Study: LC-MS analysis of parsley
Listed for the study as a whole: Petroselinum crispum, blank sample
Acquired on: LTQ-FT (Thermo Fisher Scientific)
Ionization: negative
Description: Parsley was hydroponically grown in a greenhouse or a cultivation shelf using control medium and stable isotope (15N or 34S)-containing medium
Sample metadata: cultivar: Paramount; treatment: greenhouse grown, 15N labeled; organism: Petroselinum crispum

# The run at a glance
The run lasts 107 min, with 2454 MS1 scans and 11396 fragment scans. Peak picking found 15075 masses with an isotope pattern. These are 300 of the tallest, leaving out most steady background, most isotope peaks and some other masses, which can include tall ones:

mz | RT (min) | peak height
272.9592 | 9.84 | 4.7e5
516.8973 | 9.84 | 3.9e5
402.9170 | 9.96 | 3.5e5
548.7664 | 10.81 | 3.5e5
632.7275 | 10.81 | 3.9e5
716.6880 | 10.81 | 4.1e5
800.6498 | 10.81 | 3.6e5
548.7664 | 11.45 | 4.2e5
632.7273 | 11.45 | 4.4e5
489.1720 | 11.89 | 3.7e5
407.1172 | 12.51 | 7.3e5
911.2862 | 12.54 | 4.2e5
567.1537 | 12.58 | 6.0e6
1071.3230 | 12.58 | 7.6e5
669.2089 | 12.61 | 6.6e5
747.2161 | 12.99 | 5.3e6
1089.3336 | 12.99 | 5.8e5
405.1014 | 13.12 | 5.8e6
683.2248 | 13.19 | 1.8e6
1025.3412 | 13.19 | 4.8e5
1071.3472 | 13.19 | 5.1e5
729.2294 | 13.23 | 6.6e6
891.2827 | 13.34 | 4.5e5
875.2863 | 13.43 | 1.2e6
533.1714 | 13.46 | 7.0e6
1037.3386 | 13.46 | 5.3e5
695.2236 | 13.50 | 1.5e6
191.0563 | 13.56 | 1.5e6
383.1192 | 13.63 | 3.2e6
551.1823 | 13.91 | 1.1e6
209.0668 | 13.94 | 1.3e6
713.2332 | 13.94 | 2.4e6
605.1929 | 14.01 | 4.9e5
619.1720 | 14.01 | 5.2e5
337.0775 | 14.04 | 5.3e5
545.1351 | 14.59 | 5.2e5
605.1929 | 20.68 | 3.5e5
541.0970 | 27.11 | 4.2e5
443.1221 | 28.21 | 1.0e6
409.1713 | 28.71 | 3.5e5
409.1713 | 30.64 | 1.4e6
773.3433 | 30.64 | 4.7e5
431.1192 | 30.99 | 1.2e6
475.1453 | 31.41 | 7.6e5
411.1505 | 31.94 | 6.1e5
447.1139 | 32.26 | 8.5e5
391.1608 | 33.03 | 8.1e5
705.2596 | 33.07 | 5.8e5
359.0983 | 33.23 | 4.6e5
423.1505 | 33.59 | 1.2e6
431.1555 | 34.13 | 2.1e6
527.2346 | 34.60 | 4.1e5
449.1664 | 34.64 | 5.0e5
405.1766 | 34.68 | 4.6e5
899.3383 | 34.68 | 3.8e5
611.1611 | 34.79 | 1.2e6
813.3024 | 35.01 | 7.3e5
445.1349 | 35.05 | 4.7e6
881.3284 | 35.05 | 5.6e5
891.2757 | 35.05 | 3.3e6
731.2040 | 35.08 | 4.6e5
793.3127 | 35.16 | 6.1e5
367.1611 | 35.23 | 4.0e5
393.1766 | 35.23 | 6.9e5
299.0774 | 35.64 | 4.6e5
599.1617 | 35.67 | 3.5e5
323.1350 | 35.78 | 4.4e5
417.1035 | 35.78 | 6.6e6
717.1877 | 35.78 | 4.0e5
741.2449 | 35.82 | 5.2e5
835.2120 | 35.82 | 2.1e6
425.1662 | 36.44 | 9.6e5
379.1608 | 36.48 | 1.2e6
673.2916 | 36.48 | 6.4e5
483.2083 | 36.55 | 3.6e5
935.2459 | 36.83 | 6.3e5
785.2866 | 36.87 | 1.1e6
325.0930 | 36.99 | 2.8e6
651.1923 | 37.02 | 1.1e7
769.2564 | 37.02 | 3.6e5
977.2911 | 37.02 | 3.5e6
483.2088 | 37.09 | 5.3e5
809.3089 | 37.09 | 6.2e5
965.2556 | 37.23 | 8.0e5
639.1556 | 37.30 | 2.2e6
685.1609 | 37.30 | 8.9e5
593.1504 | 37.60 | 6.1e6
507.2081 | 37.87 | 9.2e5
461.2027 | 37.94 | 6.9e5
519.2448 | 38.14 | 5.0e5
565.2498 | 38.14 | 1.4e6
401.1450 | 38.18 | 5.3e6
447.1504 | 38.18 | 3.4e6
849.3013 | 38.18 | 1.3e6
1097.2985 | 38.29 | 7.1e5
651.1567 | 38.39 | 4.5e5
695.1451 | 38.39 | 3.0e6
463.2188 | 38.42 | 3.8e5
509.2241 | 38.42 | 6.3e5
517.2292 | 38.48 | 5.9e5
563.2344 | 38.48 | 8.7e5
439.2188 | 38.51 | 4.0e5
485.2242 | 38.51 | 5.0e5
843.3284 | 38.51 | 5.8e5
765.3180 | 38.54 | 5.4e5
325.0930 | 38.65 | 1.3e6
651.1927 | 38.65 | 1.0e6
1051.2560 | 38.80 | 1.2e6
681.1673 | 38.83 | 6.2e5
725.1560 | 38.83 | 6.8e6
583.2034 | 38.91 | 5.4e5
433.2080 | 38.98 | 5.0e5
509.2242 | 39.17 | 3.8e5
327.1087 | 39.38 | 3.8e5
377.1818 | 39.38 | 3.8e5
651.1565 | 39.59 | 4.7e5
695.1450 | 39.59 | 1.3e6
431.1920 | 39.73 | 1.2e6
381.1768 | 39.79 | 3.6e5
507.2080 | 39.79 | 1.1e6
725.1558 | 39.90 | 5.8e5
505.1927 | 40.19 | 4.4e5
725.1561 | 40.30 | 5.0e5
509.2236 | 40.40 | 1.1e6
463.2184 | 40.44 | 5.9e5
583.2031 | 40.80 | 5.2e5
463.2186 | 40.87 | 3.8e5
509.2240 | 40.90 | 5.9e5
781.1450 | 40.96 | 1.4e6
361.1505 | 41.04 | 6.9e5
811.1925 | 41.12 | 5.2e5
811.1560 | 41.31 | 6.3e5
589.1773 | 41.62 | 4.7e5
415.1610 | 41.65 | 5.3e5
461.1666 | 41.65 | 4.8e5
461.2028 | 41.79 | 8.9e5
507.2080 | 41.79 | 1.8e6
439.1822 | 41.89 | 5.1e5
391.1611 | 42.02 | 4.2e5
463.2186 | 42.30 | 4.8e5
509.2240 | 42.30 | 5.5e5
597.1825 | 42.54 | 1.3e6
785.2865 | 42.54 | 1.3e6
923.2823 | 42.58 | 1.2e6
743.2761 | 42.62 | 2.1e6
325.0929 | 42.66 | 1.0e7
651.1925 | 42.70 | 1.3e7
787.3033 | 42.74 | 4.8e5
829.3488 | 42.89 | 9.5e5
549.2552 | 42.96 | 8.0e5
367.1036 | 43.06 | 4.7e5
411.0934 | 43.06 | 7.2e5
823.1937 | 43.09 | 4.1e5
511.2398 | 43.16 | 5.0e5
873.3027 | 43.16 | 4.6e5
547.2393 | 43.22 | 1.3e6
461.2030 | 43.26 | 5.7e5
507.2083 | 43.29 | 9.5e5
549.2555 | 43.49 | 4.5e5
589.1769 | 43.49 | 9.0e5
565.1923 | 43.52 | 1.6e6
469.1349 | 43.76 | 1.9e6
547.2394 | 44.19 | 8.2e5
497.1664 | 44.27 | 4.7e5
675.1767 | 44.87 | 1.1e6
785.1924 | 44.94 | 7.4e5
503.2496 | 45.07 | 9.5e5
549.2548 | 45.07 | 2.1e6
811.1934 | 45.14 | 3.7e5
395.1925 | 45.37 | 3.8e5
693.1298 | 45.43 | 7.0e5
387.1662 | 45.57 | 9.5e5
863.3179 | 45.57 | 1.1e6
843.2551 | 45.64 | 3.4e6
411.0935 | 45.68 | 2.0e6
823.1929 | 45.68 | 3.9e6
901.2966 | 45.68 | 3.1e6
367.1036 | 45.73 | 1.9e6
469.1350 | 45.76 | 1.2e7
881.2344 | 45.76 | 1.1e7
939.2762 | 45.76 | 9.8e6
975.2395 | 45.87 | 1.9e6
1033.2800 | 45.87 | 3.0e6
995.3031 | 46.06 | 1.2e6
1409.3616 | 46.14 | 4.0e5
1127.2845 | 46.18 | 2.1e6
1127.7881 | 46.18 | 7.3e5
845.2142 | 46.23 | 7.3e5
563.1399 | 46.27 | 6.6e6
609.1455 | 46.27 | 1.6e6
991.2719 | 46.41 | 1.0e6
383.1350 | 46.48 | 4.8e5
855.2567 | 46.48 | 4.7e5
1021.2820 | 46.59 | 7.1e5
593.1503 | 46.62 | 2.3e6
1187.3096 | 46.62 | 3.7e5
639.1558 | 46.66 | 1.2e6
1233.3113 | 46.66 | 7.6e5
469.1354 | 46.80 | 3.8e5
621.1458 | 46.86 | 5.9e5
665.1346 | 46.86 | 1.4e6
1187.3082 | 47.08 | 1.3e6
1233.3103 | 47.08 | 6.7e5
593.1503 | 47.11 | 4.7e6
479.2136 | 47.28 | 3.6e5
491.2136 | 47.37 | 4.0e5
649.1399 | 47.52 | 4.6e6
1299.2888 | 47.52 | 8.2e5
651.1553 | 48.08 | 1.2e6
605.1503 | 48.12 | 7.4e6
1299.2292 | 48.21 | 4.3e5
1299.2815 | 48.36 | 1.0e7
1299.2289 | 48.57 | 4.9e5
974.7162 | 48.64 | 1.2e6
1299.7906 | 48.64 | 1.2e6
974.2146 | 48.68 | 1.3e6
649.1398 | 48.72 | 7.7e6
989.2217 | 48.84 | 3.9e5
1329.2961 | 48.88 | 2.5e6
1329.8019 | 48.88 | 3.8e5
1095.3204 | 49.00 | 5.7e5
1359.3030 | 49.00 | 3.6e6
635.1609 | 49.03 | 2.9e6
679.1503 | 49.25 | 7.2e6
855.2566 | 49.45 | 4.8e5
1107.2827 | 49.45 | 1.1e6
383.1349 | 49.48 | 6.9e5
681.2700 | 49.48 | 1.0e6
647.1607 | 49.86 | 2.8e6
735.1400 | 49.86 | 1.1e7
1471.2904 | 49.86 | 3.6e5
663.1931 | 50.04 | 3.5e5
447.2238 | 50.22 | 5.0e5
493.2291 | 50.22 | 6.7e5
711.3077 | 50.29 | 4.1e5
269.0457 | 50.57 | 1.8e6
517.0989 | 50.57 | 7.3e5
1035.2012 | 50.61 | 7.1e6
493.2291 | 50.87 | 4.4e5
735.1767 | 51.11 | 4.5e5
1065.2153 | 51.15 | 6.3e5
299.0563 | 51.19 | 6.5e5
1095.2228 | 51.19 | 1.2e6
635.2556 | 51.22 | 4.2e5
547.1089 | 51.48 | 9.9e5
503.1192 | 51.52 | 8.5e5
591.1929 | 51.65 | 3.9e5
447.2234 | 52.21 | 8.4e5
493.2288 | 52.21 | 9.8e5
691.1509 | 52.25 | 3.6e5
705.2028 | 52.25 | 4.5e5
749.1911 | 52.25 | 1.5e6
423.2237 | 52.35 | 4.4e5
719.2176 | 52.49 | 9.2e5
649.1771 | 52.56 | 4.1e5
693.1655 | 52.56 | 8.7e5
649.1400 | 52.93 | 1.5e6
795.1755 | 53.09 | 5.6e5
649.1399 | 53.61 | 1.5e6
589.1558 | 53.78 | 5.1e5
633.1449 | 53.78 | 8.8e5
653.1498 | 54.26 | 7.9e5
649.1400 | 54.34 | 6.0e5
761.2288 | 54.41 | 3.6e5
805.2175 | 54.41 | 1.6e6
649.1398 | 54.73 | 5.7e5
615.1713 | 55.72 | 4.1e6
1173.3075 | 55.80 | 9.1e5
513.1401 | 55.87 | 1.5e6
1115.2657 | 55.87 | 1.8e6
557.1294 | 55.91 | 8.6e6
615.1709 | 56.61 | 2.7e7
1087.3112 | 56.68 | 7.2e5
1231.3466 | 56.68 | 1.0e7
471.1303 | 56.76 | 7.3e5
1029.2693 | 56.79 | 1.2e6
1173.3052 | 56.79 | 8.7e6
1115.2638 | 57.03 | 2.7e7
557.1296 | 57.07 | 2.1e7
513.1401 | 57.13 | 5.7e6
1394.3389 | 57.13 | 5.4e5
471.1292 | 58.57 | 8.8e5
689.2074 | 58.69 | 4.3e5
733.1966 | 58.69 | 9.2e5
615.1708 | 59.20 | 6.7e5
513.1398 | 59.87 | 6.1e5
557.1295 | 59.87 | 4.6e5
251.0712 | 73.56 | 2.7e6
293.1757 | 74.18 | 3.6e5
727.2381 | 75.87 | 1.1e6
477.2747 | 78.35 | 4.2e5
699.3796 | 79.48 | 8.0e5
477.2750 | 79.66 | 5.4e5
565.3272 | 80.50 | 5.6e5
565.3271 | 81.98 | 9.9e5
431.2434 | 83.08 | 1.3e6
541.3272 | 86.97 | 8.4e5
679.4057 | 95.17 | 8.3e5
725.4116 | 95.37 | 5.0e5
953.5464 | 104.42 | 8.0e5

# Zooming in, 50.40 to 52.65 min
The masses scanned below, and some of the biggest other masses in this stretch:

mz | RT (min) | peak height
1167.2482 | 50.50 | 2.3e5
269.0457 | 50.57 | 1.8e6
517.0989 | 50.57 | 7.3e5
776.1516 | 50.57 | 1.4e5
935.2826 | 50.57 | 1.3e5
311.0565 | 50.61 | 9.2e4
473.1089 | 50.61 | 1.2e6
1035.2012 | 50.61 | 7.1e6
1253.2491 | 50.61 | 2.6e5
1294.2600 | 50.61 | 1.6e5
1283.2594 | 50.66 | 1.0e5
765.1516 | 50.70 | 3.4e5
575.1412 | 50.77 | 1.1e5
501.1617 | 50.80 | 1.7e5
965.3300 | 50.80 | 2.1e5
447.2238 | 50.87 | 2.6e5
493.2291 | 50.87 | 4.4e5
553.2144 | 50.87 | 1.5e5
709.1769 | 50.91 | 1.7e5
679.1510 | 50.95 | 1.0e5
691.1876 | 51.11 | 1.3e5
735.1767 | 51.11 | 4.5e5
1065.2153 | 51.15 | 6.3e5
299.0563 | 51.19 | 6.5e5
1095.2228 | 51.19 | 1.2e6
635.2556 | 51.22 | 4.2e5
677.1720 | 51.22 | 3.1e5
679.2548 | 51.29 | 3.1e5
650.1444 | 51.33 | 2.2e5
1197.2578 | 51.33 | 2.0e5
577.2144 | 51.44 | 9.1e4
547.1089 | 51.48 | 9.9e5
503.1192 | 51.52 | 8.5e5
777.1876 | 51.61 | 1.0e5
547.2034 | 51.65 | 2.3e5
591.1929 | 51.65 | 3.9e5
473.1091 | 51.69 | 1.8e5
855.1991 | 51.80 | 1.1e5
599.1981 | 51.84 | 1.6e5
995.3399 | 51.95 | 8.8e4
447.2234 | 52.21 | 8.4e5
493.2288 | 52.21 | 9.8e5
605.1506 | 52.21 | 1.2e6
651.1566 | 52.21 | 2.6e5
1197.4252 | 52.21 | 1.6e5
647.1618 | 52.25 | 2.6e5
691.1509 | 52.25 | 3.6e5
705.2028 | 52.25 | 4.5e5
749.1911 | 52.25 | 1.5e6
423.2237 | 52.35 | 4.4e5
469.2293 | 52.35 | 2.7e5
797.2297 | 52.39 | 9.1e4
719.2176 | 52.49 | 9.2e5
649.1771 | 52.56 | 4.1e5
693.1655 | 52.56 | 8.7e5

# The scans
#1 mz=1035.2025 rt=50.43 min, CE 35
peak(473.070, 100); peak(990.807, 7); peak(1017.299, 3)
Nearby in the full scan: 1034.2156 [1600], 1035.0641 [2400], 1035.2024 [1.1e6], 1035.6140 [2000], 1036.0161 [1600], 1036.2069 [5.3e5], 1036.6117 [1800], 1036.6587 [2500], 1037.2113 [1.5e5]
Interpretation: Tentative composition C48H43O26-. A better scan would help confirm this.

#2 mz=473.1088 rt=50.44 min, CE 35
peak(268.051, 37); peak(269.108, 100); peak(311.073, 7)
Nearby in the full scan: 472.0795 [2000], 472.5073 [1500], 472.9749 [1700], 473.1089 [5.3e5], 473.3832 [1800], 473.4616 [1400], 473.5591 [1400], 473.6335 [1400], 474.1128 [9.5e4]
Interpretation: Tentative composition C23H21O11-. Possibly formed in the source. Much of the strong signal is not assigned to this ion.

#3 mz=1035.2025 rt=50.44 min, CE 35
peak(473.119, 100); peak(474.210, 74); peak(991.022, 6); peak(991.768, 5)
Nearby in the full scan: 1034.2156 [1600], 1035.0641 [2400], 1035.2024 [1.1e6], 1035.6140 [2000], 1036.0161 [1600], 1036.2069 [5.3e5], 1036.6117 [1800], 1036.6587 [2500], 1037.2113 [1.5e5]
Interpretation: Tentative composition C48H43O26-.

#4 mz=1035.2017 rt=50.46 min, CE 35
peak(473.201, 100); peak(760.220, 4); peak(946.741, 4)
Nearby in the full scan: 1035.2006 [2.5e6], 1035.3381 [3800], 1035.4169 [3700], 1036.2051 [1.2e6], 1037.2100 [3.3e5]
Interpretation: Tentative composition C48H43O26-. A better scan would help confirm this.

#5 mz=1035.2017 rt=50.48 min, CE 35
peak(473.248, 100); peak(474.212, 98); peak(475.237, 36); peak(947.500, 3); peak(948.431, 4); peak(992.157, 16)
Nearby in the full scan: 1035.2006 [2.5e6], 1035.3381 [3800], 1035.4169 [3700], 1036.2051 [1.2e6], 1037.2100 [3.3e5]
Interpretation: Tentative composition C48H43O26-. A better scan would help confirm this.

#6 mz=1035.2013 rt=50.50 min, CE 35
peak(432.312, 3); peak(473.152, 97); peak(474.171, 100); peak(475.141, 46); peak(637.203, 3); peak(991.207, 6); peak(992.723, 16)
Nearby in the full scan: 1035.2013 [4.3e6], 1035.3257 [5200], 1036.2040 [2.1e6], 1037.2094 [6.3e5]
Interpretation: Tentative composition C48H43O26-. A better scan would help confirm this.

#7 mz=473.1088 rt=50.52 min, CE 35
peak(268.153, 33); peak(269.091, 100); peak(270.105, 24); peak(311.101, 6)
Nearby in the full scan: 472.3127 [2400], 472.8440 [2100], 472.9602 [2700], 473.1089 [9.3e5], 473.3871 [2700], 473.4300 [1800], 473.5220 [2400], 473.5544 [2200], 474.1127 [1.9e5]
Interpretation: Tentative composition C23H21O11-. Possibly formed in the source. Much of the strong signal is not assigned to this ion.

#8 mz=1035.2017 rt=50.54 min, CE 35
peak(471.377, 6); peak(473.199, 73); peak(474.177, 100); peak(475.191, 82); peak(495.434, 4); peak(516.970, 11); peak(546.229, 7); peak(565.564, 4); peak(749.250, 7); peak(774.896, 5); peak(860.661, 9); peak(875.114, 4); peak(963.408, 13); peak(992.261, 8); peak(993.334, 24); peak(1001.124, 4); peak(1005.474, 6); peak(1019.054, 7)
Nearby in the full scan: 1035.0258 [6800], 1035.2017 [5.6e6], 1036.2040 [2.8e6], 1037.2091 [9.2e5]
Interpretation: Tentative composition C48H43O26-. A better scan would help confirm this.
Peak assignments:
- 475.191 C32H27O4-
- 473.199 C29H29O6-

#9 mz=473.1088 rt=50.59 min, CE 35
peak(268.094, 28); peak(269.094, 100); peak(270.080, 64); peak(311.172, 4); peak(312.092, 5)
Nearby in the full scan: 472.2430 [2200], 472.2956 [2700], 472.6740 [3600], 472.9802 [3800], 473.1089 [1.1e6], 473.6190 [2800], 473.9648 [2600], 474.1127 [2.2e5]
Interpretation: Tentative composition C23H21O11-. Possibly formed in the source. Much of the strong signal is not assigned to this ion.

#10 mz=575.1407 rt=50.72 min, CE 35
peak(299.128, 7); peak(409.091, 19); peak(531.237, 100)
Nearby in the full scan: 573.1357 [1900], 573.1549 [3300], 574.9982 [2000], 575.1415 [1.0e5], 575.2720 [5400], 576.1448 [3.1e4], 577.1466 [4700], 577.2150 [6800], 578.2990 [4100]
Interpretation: Tentative composition C27H27O14-. A better scan would help confirm this. Much of the strong signal is not assigned to this ion.

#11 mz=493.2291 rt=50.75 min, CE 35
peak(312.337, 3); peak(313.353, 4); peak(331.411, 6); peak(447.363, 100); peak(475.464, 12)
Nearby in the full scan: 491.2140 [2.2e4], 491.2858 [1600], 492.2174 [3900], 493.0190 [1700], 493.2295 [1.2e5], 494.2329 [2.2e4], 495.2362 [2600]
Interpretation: Tentative composition C22H37O12-. This ion alone may not settle the call. Much of the strong signal is not assigned to this ion.

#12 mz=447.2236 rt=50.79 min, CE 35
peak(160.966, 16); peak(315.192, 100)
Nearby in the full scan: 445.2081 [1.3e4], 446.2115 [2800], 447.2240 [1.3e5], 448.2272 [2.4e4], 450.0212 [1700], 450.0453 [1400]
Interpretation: Tentative composition C21H35O10-. A better scan would help confirm this. Much of the strong signal is not assigned to this ion.

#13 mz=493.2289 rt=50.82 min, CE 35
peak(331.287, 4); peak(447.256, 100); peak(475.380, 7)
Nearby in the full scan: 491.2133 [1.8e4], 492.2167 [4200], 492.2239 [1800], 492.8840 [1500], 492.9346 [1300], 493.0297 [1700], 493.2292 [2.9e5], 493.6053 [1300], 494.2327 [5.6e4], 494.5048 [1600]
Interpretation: Tentative composition C22H37O12-. This ion alone may not settle the call. Much of the strong signal is not assigned to this ion.

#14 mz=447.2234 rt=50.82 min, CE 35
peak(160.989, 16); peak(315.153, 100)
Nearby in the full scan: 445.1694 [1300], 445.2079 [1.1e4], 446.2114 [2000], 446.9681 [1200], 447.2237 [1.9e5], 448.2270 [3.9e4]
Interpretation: Tentative composition C21H35O10-. A better scan would help confirm this. Much of the strong signal is not assigned to this ion.

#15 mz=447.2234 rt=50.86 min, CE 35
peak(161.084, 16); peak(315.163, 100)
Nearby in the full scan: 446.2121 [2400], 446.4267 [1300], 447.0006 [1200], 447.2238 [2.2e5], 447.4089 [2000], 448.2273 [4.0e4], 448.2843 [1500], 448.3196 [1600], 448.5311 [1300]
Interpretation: Tentative composition C21H35O10-. A better scan would help confirm this.

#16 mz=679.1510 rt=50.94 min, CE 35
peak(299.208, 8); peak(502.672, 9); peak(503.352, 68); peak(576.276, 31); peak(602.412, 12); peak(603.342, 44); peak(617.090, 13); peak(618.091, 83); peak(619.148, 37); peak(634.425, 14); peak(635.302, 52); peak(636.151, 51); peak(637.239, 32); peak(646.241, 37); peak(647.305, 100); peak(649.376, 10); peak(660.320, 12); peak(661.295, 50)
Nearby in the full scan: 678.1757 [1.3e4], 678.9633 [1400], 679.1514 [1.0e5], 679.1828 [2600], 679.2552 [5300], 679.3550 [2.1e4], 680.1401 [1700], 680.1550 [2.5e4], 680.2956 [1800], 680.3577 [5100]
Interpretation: Tentative composition C30H31O18-. A better scan would help confirm this. Much of the strong signal is not assigned to this ion.

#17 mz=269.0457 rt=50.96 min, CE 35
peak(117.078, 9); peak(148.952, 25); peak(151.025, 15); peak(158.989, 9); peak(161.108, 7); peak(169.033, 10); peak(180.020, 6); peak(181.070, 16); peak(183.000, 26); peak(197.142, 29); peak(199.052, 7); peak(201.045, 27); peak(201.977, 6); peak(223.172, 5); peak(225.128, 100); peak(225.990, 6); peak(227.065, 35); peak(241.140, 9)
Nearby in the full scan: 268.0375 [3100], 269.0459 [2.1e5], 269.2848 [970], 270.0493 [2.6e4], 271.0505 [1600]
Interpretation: Tentative composition C15H9O5-. A better scan would help confirm this.

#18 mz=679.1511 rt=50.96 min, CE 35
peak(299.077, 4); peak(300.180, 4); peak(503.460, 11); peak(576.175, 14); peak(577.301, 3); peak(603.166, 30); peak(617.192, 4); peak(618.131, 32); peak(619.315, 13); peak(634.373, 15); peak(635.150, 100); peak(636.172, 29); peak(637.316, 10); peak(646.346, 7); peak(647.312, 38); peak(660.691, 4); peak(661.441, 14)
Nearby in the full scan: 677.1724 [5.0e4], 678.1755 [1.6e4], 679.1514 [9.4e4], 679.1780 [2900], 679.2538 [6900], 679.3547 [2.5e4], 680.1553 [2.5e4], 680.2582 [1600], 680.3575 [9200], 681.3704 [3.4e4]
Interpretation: Tentative composition C30H31O18-. A better scan would help confirm this. Much of the strong signal is not assigned to this ion.

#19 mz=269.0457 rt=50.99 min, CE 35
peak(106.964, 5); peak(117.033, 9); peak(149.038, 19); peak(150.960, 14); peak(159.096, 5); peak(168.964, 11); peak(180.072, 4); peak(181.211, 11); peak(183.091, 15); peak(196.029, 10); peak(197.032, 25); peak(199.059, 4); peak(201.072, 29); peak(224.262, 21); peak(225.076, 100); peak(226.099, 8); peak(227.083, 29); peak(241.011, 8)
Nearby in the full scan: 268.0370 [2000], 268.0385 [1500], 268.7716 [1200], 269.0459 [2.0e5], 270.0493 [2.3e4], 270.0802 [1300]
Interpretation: Tentative composition C15H9O5-. A better scan would help confirm this.

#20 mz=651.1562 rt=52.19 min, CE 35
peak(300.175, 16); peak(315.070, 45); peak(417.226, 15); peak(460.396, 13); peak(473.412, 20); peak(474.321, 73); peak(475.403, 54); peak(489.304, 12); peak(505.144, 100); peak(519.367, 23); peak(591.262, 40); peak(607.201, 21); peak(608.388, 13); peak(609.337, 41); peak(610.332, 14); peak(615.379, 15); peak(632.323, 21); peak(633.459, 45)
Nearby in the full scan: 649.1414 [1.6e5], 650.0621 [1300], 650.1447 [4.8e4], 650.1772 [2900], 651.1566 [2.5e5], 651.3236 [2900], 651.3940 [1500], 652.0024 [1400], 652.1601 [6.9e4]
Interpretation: Tentative composition C29H31O17-. Much of the strong signal is not assigned to this ion.

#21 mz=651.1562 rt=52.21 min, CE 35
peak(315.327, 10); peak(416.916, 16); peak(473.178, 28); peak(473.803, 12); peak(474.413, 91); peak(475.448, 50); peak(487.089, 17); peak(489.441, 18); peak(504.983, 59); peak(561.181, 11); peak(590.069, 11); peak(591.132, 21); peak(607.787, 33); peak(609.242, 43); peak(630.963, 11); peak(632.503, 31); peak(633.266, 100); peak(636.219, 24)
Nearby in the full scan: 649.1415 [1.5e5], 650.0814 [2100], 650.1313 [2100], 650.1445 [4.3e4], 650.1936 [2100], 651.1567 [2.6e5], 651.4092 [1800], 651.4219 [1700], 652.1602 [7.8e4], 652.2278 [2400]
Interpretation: Tentative composition C29H31O17-. Much of the strong signal is not assigned to this ion.

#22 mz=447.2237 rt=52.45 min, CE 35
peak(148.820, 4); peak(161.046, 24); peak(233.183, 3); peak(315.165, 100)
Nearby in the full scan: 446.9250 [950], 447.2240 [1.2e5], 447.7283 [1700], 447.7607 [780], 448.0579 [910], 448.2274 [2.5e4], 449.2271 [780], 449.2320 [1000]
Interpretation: Tentative composition C21H35O10-. This ion alone may not settle the call.
Peak assignments:
- 315.165 C12H27O9-
- 161.046 C6H9O5-

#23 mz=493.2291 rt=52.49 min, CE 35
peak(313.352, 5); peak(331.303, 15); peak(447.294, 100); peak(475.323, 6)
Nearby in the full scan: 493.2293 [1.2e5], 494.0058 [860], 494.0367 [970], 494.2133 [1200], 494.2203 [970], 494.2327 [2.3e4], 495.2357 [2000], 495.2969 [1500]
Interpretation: Tentative composition C22H37O12-. A better scan would help confirm this. Much of the strong signal is not assigned to this ion.

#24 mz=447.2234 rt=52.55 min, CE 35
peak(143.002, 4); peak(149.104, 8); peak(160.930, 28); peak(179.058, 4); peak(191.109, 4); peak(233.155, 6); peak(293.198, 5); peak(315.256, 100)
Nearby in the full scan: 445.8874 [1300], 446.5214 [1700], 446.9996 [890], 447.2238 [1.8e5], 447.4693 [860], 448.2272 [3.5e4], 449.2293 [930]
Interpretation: Tentative composition C21H35O10-. This ion alone may not settle the call.

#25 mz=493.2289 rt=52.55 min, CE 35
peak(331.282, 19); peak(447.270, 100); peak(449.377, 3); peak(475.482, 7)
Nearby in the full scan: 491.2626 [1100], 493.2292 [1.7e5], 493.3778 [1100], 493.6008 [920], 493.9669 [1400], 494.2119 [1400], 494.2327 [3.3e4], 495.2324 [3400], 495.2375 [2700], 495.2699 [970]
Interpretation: Tentative composition C22H37O12-. A better scan would help confirm this. Much of the strong signal is not assigned to this ion.

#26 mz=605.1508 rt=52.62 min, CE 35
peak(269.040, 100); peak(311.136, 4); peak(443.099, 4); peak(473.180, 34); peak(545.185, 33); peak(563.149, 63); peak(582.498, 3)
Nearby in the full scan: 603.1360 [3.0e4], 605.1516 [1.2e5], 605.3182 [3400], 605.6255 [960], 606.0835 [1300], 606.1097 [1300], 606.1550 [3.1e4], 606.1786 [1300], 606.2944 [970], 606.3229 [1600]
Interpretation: Tentative composition C28H29O15-. A better scan would help confirm this.
Peak assignments:
- 473.180 C25H29O9-
- 443.099 C22H19O10-

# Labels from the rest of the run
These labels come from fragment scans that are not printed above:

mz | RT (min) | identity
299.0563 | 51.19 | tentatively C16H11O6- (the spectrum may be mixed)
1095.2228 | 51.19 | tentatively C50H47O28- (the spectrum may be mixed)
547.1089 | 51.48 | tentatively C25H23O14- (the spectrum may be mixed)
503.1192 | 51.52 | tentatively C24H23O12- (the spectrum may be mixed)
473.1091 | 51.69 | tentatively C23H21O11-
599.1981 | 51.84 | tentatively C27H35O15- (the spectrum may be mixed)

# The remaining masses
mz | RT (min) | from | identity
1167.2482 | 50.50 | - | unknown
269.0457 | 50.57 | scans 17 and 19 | tentatively C15H9O5-
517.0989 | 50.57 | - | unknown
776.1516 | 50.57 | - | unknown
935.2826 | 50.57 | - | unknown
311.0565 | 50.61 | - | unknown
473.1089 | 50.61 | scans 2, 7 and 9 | tentatively C23H21O11- (the spectrum may be mixed)
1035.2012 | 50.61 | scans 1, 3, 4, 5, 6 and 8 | tentatively C48H43O26-
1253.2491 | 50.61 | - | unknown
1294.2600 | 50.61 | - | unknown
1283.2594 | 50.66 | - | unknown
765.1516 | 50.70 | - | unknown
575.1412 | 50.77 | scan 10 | tentatively C27H27O14- (the spectrum may be mixed)
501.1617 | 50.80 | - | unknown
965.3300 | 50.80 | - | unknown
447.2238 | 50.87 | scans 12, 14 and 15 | tentatively C21H35O10- (the spectrum may be mixed)
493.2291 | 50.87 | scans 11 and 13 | tentatively C22H37O12- (the spectrum may be mixed)
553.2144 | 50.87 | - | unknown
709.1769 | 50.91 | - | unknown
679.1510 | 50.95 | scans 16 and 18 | tentatively C30H31O18- (the spectrum may be mixed)
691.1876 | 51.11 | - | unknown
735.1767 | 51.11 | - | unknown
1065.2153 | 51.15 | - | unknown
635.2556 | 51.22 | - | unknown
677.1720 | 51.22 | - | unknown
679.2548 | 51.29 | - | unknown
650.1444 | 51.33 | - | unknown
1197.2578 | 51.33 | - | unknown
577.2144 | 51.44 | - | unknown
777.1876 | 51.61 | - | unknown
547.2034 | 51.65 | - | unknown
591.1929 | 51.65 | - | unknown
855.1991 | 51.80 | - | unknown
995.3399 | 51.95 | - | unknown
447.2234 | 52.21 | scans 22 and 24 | tentatively C21H35O10-
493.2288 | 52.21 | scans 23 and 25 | tentatively C22H37O12- (the spectrum may be mixed)
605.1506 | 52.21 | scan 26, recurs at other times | tentatively C28H29O15- (perhaps background, or a peak's tail)
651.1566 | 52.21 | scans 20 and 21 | tentatively C29H31O17- (the spectrum may be mixed)
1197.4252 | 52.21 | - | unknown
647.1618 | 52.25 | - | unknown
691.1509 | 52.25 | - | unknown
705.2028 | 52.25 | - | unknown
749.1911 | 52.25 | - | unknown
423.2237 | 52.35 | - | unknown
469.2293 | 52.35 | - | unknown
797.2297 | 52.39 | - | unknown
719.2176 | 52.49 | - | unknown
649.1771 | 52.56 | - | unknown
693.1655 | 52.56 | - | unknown